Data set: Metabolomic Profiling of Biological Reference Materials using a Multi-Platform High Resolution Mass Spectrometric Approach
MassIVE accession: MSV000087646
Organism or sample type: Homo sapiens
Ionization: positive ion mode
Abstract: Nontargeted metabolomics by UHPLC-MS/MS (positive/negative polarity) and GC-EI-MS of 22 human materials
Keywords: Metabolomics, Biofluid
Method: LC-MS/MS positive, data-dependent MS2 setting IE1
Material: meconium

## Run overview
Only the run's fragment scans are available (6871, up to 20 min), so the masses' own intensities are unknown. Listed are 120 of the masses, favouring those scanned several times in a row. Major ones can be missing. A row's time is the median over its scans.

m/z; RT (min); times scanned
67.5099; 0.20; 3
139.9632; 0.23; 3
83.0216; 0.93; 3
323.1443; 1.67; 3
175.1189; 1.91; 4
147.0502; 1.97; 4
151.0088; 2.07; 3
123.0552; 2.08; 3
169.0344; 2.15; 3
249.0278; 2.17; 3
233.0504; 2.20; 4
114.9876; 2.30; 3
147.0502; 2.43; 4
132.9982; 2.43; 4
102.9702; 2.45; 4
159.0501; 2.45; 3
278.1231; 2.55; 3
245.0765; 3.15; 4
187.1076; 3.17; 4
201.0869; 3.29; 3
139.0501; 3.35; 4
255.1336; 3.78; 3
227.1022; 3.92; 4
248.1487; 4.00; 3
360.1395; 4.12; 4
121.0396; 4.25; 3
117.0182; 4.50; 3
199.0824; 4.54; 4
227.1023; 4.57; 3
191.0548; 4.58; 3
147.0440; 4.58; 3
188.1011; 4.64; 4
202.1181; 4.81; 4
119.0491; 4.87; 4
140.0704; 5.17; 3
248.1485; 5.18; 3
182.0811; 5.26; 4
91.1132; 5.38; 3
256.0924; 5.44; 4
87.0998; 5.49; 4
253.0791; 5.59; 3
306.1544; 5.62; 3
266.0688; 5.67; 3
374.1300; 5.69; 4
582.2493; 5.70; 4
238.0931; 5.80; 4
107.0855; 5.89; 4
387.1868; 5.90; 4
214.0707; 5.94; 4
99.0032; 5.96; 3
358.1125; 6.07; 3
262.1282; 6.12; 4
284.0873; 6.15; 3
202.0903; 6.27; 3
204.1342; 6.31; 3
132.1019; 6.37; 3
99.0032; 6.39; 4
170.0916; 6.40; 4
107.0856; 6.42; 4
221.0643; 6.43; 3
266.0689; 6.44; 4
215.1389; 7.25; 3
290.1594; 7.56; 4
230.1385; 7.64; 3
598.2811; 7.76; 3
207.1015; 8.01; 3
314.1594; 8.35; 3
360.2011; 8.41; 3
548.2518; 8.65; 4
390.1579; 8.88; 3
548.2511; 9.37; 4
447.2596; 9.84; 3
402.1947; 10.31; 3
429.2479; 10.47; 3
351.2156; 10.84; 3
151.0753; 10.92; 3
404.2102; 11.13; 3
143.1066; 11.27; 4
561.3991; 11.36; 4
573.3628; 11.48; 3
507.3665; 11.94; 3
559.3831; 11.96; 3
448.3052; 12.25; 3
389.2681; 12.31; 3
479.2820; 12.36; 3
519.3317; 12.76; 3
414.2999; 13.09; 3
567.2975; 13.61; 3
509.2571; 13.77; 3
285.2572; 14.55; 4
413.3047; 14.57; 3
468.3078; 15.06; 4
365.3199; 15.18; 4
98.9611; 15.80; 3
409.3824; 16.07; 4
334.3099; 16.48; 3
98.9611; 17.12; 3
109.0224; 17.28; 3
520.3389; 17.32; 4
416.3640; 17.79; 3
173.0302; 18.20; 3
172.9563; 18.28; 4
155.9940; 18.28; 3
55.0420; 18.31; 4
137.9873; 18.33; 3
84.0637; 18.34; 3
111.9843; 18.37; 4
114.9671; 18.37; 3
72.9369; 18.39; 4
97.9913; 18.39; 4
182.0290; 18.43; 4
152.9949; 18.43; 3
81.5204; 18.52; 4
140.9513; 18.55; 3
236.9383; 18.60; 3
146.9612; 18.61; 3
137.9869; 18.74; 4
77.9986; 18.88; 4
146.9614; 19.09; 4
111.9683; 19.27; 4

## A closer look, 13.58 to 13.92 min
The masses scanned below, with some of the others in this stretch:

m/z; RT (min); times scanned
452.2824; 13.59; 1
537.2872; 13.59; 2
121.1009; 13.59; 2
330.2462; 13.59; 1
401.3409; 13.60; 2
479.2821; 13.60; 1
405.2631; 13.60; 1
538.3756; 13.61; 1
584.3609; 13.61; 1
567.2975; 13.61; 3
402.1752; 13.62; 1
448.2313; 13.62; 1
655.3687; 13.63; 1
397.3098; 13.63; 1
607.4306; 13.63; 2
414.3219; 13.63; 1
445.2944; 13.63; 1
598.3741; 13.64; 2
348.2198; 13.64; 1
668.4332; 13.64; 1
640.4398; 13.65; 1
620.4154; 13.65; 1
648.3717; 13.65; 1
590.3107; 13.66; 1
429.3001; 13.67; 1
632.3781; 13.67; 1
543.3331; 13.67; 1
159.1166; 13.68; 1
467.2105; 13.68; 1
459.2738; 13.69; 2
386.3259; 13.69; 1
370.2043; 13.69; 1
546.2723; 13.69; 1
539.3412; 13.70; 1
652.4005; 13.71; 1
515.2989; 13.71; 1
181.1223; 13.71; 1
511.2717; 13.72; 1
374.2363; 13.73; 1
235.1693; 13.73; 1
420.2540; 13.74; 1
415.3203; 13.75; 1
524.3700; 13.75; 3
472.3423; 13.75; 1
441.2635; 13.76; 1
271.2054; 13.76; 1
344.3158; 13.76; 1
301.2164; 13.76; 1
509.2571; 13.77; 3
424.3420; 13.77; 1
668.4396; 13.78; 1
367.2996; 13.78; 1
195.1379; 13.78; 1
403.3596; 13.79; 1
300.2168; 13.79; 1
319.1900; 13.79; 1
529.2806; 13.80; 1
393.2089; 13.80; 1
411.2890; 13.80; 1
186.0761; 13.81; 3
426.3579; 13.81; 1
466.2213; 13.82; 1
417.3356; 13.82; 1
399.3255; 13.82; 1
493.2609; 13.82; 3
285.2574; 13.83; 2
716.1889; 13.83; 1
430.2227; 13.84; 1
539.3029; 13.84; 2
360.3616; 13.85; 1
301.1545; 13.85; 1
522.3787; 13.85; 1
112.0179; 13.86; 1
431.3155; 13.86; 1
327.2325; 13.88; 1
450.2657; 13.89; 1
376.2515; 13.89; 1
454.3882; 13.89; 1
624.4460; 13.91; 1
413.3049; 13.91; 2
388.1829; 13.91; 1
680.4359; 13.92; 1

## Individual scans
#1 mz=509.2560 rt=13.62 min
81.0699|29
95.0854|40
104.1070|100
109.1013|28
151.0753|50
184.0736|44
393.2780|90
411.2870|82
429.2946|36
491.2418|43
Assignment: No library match. Formula: undetermined. Low-mass fragments fit 109.1013 C8H13+, 104.1070 C5H14NO+, 95.0854 C7H11+, 81.0699 C6H9+. Commonly read as 104.1070 (choline), though other structures fit.

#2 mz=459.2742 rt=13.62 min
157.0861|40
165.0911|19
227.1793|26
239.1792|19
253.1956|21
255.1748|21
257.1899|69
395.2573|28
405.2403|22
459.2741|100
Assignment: Composition C27H39O6+; not identified further. Class: Steroids and steroid derivatives.
Assigned peaks: 157.0861 C8H13O3+; 165.0911 C10H13O2+; 227.1793 C17H23+; 239.1792 C18H23+; 253.1956 C19H25+; 255.1748 C18H23O+; 257.1899 C18H25O+; 395.2573 C26H35O3+ (CH2O2 + H2O lost); 459.2741 precursor

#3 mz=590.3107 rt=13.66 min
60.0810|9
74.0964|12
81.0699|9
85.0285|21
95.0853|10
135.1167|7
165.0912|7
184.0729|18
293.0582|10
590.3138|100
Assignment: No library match. Ranked ion formulas (unconfirmed): C27H48N3O9S+ 0.47. Low-mass fragments fit 165.0912 C10H13O2+, 135.1167 C10H15+, 95.0853 C7H11+, 85.0285 C4H5O2+, 81.0699 C6H9+, 74.0964 C4H12N+, 60.0810 C3H10N+. Commonly read as 85.0285 (the acylcarnitine marker), though other structures fit.

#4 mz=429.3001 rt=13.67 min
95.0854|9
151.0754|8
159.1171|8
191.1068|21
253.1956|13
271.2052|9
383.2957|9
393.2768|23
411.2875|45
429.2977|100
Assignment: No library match. Formula: undetermined. Mass differences fit CH2O2 to 383.2957. Low-mass fragments fit 159.1171 C12H15+, 151.0754 C9H11O2+, 95.0854 C7H11+.

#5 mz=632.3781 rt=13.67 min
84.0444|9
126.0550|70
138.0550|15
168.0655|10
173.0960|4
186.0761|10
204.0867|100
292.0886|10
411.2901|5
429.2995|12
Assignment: Tentative composition C35H54NO9+.
Assigned peaks: 84.0444 C4H6NO+; 126.0550 C6H8NO2+; 138.0550 C7H8NO2+; 168.0655 C8H10NO3+; 173.0960 C12H13O+; 186.0761 C8H12NO4+; 204.0867 C8H14NO5+; 411.2901 C27H39O3+; 429.2995 C27H41O4+

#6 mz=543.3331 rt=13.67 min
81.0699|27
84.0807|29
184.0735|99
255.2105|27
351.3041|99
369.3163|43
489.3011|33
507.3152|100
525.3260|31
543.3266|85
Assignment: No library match. Formula: undetermined. Mass differences fit 3 H2O to 489.3011. Low-mass fragments fit 84.0807 C5H10N+, 81.0699 C6H9+. Commonly read as 84.0807 (lysine or pipecolate immonium), though other structures fit.

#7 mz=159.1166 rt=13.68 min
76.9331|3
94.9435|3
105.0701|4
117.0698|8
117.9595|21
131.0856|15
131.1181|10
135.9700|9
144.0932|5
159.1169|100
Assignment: Composition C12H15+; not identified further. A better scan would help confirm this.

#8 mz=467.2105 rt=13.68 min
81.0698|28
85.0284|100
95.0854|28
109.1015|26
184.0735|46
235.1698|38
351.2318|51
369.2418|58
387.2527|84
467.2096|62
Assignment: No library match. Formula: undetermined. Low-mass fragments fit 109.1015 C8H13+, 95.0854 C7H11+, 85.0284 C4H5O2+, 81.0698 C6H9+.

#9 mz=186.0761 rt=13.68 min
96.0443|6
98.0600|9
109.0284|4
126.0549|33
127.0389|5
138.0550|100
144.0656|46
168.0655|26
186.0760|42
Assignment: Composition C8H12NO4+; not identified further. Class: Organooxygen compounds.
Assigned peaks: 96.0443 C5H6NO+ (C3H6O3 lost); 98.0600 C5H8NO+ (C3H4O3 lost); 109.0284 C6H5O2+ (C2H7NO2 lost); 126.0549 C6H8NO2+ (C2H4O2 lost); 127.0389 C6H7O3+ (C2H5NO lost); 138.0550 C7H8NO2+ (CH4O2 lost); 144.0656 C6H10NO3+ (C2H2O lost); 168.0655 C8H10NO3+ (H2O lost); 186.0760 precursor

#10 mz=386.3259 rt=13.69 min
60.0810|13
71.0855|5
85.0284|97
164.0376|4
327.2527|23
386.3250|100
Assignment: Level 3: CAR 15:0 | C22H43NO4 | [M+H]+. The spectrum gives chain length, not branching or attachment site.
Assigned peaks: 60.0810 C3H10N+; 71.0855 C5H11+; 85.0284 C4H5O2+; 327.2527 C19H35O4+ (C3H9N lost); 386.3250 precursor

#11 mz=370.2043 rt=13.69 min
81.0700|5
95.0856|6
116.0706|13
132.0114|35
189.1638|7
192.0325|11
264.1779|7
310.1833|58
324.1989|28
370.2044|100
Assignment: Likely formula C19H31NO4S ([M+H]+, ion C19H32NO4S+). Class: Carboxylic acids and derivatives.
Assigned peaks: 81.0700 C6H9+; 95.0856 C7H11+; 116.0706 C5H10NO2+; 132.0114 C4H6NO2S+; 189.1638 C14H21+ (C5H11NO4S lost); 192.0325 C6H10NO4S+ (C13H22 lost); 264.1779 C16H26NS+ (C3H6O4 lost); 310.1833 C17H28NO2S+ (C2H4O2 lost); 324.1989 C18H30NO2S+ (CH2O2 lost); 370.2044 precursor

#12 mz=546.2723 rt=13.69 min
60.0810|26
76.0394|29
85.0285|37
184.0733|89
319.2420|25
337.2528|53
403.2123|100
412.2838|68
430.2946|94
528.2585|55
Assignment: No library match. Formula: undetermined. Low-mass fragments fit 85.0285 C4H5O2+, 76.0394 C2H6NO2+, 60.0810 C3H10N+. Commonly read as 85.0285 (the acylcarnitine marker), though other structures fit.

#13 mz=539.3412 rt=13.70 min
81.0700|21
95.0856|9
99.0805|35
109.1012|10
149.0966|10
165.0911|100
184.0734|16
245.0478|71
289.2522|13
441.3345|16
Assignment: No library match. Formula: undetermined. Low-mass fragments fit 165.0911 C10H13O2+, 149.0966 C10H13O+, 109.1012 C8H13+, 99.0805 C6H11O+, 95.0856 C7H11+, 81.0700 C6H9+.

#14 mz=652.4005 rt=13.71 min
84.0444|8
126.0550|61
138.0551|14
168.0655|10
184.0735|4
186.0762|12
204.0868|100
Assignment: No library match. Ranked ion formulas (unconfirmed): C42H54NO5+ 0.21. Low-mass fragments fit 168.0655 C8H10NO3+, 138.0551 C7H8NO2+, 126.0550 C6H8NO2+, 84.0444 C4H6NO+.

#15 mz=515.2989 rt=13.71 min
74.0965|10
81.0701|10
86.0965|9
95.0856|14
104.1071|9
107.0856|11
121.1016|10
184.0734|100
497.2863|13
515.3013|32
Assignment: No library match. Ranked ion formulas (unconfirmed): C24H44N4O6P+ 0.09. Low-mass fragments fit 121.1016 C9H13+, 107.0856 C8H11+, 104.1071 C5H14NO+, 95.0856 C7H11+, 86.0965 C5H12N+, 81.0701 C6H9+, 74.0965 C4H12N+.

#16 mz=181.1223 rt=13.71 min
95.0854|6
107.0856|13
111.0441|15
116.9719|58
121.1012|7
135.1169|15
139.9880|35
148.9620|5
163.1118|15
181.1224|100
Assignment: Likely formula C11H16O2 ([M+H]+, ion C11H17O2+).

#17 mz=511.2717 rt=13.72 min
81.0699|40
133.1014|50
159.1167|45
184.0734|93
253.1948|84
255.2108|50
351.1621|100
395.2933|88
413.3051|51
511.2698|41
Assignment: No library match. Ranked ion formulas (unconfirmed): C30H40ClN2O3+ 0.09. Low-mass fragments fit 159.1167 C12H15+, 133.1014 C10H13+, 81.0699 C6H9+.

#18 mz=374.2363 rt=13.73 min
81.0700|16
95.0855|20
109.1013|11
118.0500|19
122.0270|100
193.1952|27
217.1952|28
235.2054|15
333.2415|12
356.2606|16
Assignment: Tentative composition C19H36NO4S+.
Assigned peaks: 81.0700 C6H9+; 95.0855 C7H11+; 109.1013 C8H13+; 118.0500 C4H8NO3+; 122.0270 C3H8NO2S+; 193.1952 C14H25+ (C5H11NO4S lost); 217.1952 C16H25+; 235.2054 C16H27O+ (C3H9NO3S lost)

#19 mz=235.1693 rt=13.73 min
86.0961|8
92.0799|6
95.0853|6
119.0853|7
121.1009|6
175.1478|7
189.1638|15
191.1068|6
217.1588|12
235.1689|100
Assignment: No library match. Formula: undetermined. Mass differences fit H2O to 217.1588, CH2O2 to 189.1638, C2H4O2 to 175.1478. Low-mass fragments fit 121.1009 C9H13+, 119.0853 C9H11+, 95.0853 C7H11+, 86.0961 C5H12N+. Commonly read as 86.0961 (leucine or isoleucine immonium), though other structures fit.

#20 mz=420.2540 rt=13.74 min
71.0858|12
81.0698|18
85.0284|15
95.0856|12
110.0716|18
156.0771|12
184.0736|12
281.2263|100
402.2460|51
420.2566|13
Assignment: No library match. Formula: undetermined. Low-mass fragments fit 156.0771 C6H10N3O2+, 110.0716 C5H8N3+, 95.0856 C7H11+, 85.0284 C4H5O2+, 81.0698 C6H9+, 71.0858 C5H11+. Commonly read as 110.0716 (histidine immonium), though other structures fit.

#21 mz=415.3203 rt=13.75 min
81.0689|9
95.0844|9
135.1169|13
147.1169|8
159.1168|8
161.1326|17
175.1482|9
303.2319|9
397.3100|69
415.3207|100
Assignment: Composition C27H43O3+; not identified further. Class: Steroids and steroid derivatives.
Assigned peaks: 135.1169 C10H15+; 147.1169 C11H15+; 159.1168 C12H15+; 161.1326 C12H17+; 175.1482 C13H19+; 303.2319 C20H31O2+ (C7H12O lost); 397.3100 C27H41O2+ (H2O lost); 415.3207 precursor

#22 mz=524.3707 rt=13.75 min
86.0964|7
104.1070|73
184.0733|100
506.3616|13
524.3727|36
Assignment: [M+H]+ of LPC 18:0, C26H54NO7P (rule-based lipid annotation).
Assigned peaks: 86.0964 C5H12N+; 104.1070 C5H14NO+; 184.0733 C5H15NO4P+; 506.3616 C26H53NO6P+ (H2O lost); 524.3727 precursor

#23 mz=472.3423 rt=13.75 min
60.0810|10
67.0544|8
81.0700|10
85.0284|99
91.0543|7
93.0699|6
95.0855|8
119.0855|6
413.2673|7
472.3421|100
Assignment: acylcarnitine; CAR 22:6; C29H45NO4; [M+H]+.
Assigned peaks: 60.0810 C3H10N+; 67.0544 C5H7+; 81.0700 C6H9+; 85.0284 C4H5O2+; 91.0543 C7H7+; 93.0699 C7H9+; 95.0855 C7H11+; 119.0855 C9H11+; 413.2673 C26H37O4+ (C3H9N lost); 472.3421 precursor

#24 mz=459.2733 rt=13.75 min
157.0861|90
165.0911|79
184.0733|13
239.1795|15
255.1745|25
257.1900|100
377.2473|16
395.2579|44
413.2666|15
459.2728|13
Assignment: Composition C27H39O6+; not identified further. Class: Steroids and steroid derivatives.
Assigned peaks: 157.0861 C8H13O3+; 165.0911 C10H13O2+; 239.1795 C18H23+; 255.1745 C18H23O+; 257.1900 C18H25O+; 377.2473 C26H33O2+; 395.2579 C26H35O3+ (CH2O2 + H2O lost); 459.2728 precursor

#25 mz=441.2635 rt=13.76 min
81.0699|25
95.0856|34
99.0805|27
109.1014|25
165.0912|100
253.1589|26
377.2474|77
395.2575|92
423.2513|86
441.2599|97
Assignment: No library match. Formula: undetermined. Mass differences fit CH2O2 to 395.2575, CH2O2 + H2O to 377.2474. Low-mass fragments fit 165.0912 C10H13O2+, 109.1014 C8H13+, 99.0805 C6H11O+, 95.0856 C7H11+, 81.0699 C6H9+.

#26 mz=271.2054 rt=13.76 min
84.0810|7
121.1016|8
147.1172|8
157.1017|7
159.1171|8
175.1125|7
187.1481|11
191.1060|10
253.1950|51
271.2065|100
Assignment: Level 4: C19H27O+.
Assigned peaks: 121.1016 C9H13+ (C10H14O lost); 147.1172 C11H15+ (C8H12O lost); 157.1017 C12H13+ (C7H14O lost); 159.1171 C12H15+ (C7H12O lost); 175.1125 C12H15O+ (C7H12 lost); 187.1481 C14H19+ (C5H8O lost); 253.1950 C19H25+ (H2O lost); 271.2065 precursor

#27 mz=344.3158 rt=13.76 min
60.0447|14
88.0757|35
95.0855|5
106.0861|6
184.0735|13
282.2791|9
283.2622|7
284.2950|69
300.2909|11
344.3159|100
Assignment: Likely formula C20H41NO3 ([M+H]+, ion C20H42NO3+). Class: Fatty Acyls.
Assigned peaks: 60.0447 C2H6NO+; 88.0757 C4H10NO+; 95.0855 C7H11+; 106.0861 C4H12NO2+; 282.2791 C18H36NO+ (C2H6O2 lost); 283.2622 C18H35O2+ (C2H7NO lost); 284.2950 C18H38NO+ (C2H4O2 lost); 344.3159 precursor

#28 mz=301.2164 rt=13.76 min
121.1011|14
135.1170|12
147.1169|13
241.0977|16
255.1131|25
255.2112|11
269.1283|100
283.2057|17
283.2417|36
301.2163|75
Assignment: Composition C20H29O2+; not identified further.

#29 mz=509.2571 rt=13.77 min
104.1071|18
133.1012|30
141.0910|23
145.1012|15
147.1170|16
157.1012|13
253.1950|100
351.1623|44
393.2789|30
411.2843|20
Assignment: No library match. Formula: undetermined. Low-mass fragments fit 157.1012 C12H13+, 147.1170 C11H15+, 145.1012 C11H13+, 141.0910 C8H13O2+, 133.1012 C10H13+, 104.1071 C5H14NO+. Commonly read as 104.1071 (choline), though other structures fit.

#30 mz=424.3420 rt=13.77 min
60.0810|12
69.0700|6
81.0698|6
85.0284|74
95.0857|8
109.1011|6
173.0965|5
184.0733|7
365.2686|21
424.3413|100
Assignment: Fragments are those of a acylcarnitine. Mass fits CAR 18:2, C25H45NO4, as [M+H]+.
Assigned peaks: 60.0810 C3H10N+; 69.0700 C5H9+; 81.0698 C6H9+; 85.0284 C4H5O2+; 95.0857 C7H11+; 109.1011 C8H13+; 173.0965 C12H13O+; 365.2686 C22H37O4+ (C3H9N lost); 424.3413 precursor

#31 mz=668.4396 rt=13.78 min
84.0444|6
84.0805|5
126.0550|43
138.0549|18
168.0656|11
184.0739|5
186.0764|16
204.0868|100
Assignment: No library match. Formula: undetermined. Low-mass fragments fit 168.0656 C8H10NO3+, 138.0549 C7H8NO2+, 126.0550 C6H8NO2+, 84.0805 C5H10N+, 84.0444 C4H6NO+.

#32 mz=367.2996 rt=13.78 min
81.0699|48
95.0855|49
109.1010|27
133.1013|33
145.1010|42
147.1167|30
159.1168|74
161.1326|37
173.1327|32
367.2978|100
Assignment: The ion is best explained as C26H39O+.
Assigned peaks: 81.0699 C6H9+; 95.0855 C7H11+; 109.1010 C8H13+; 133.1013 C10H13+; 145.1010 C11H13+; 147.1167 C11H15+; 159.1168 C12H15+; 161.1326 C12H17+; 173.1327 C13H17+ (C13H22O lost); 367.2978 precursor

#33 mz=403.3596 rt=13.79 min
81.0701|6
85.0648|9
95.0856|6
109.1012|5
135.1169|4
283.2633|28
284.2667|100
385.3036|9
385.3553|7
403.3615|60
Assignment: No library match. Formula: undetermined. Low-mass fragments fit 95.0856 C7H11+, 85.0648 C5H9O+, 81.0701 C6H9+.

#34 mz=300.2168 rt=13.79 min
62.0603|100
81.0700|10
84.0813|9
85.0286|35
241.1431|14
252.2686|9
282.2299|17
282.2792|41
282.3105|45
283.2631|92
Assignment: Tentative composition C16H30NO4+. A better scan would help confirm this.

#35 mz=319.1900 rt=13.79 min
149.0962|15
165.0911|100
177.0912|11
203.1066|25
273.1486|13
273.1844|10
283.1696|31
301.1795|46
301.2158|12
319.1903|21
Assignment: Composition C19H27O4+; not identified further.
Assigned peaks: 149.0962 C10H13O+ (C9H14O3 lost); 165.0911 C10H13O2+ (C9H14O2 lost); 177.0912 C11H13O2+ (C8H14O2 lost); 203.1066 C13H15O2+ (C6H12O2 lost); 273.1486 C17H21O3+ (C2H6O lost); 273.1844 C18H25O2+ (CH2O2 lost); 283.1696 C19H23O2+ (2 H2O lost); 301.1795 C19H25O3+ (H2O lost); 319.1903 precursor

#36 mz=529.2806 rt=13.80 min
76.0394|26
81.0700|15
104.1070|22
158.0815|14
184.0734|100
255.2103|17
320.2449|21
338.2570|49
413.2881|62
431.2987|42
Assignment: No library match. Formula: undetermined. Low-mass fragments fit 158.0815 C7H12NO3+, 104.1070 C5H14NO+, 81.0700 C6H9+, 76.0394 C2H6NO2+. Commonly read as 104.1070 (choline), though other structures fit.

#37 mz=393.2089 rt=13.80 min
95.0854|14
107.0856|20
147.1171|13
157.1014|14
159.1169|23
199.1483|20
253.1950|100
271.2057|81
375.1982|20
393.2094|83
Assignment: Tentative composition C22H33O4S+.
Assigned peaks: 95.0854 C7H11+; 107.0856 C8H11+; 147.1171 C11H15+; 157.1014 C12H13+; 159.1169 C12H15+; 199.1483 C15H19+ (C7H14O4S lost); 253.1950 C19H25+ (C3H8O4S lost); 271.2057 C19H27O+ (C3H6O3S lost); 375.1982 C22H31O3S+ (H2O lost); 393.2094 precursor

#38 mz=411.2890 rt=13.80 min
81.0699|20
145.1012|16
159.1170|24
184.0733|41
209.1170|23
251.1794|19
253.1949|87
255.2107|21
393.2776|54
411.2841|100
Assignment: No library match. Formula: undetermined. Mass differences fit H2O to 393.2776. Low-mass fragments fit 159.1170 C12H15+, 145.1012 C11H13+, 81.0699 C6H9+.

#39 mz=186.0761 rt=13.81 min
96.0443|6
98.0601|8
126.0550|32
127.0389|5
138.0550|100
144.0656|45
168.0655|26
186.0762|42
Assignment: Composition C8H12NO4+; not identified further. Class: Organooxygen compounds.
Assigned peaks: 96.0443 C5H6NO+ (C3H6O3 lost); 98.0601 C5H8NO+ (C3H4O3 lost); 126.0550 C6H8NO2+ (C2H4O2 lost); 127.0389 C6H7O3+ (C2H5NO lost); 138.0550 C7H8NO2+ (CH4O2 lost); 144.0656 C6H10NO3+ (C2H2O lost); 168.0655 C8H10NO3+ (H2O lost); 186.0762 precursor

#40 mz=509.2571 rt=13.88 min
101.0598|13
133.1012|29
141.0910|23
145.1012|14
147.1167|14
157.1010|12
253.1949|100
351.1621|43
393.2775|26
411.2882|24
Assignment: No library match. Ranked ion formulas (unconfirmed): C28H37N4O3S+ 0.21. Low-mass fragments fit 157.1010 C12H13+, 147.1167 C11H15+, 145.1012 C11H13+, 141.0910 C8H13O2+, 133.1012 C10H13+, 101.0598 C5H9O2+.

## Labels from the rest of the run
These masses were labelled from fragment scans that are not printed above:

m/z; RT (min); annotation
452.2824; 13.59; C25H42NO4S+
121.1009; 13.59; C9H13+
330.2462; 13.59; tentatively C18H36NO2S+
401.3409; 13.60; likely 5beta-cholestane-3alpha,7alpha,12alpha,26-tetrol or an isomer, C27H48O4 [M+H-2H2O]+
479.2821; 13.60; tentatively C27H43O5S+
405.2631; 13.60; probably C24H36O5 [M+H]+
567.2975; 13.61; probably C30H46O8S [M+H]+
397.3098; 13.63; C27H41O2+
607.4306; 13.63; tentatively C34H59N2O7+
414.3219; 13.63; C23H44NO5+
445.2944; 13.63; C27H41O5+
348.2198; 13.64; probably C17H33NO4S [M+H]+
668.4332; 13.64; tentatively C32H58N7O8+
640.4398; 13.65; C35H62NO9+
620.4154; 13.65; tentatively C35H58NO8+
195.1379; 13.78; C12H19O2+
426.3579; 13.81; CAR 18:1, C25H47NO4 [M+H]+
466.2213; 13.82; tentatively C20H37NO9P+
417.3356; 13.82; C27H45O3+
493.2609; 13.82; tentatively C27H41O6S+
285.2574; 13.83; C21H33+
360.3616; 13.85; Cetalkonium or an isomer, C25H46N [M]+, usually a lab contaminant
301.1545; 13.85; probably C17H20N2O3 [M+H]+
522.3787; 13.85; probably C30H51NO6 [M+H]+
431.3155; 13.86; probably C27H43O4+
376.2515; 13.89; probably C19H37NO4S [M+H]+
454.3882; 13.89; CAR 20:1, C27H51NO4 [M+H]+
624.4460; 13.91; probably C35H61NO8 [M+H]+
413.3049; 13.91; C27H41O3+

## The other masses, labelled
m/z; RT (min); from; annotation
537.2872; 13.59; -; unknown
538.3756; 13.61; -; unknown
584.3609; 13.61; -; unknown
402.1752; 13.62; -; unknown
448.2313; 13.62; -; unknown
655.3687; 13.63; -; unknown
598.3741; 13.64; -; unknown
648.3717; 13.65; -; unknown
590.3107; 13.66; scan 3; unknown
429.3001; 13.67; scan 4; unknown
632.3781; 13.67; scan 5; tentatively C35H54NO9+
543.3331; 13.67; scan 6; unknown
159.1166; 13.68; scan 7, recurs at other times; probably C12H15+ (perhaps background, or a peak's tail)
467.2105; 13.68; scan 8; unknown
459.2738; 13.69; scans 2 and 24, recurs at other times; C27H39O6+ (perhaps background, or a peak's tail)
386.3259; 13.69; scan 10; CAR 15:0, C22H43NO4 [M+H]+
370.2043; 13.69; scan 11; probably C19H31NO4S [M+H]+
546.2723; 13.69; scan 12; unknown
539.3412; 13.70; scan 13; unknown
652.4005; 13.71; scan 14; unknown
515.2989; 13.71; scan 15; unknown
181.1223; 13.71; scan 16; probably C11H16O2 [M+H]+
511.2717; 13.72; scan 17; unknown
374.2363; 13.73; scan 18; tentatively C19H36NO4S+
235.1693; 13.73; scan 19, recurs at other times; unknown (perhaps background, or a peak's tail)
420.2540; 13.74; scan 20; unknown
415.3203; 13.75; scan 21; C27H43O3+
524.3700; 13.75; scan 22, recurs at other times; LPC 18:0, C26H54NO7P [M+H]+ (perhaps background, or a peak's tail)
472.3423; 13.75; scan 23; CAR 22:6, C29H45NO4 [M+H]+
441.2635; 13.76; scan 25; unknown
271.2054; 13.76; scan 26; C19H27O+
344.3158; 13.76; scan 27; probably C20H41NO3 [M+H]+
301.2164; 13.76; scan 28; probably C20H29O2+
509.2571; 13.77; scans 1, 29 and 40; unknown
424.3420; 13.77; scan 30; CAR 18:2, C25H45NO4 [M+H]+
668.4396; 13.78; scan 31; unknown
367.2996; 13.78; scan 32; C26H39O+
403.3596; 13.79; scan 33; unknown
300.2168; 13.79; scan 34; tentatively C16H30NO4+
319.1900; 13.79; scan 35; C19H27O4+
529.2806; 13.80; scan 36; unknown
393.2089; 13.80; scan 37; tentatively C22H33O4S+
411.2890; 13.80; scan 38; unknown
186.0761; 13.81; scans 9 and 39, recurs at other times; C8H12NO4+ (perhaps background, or a peak's tail)
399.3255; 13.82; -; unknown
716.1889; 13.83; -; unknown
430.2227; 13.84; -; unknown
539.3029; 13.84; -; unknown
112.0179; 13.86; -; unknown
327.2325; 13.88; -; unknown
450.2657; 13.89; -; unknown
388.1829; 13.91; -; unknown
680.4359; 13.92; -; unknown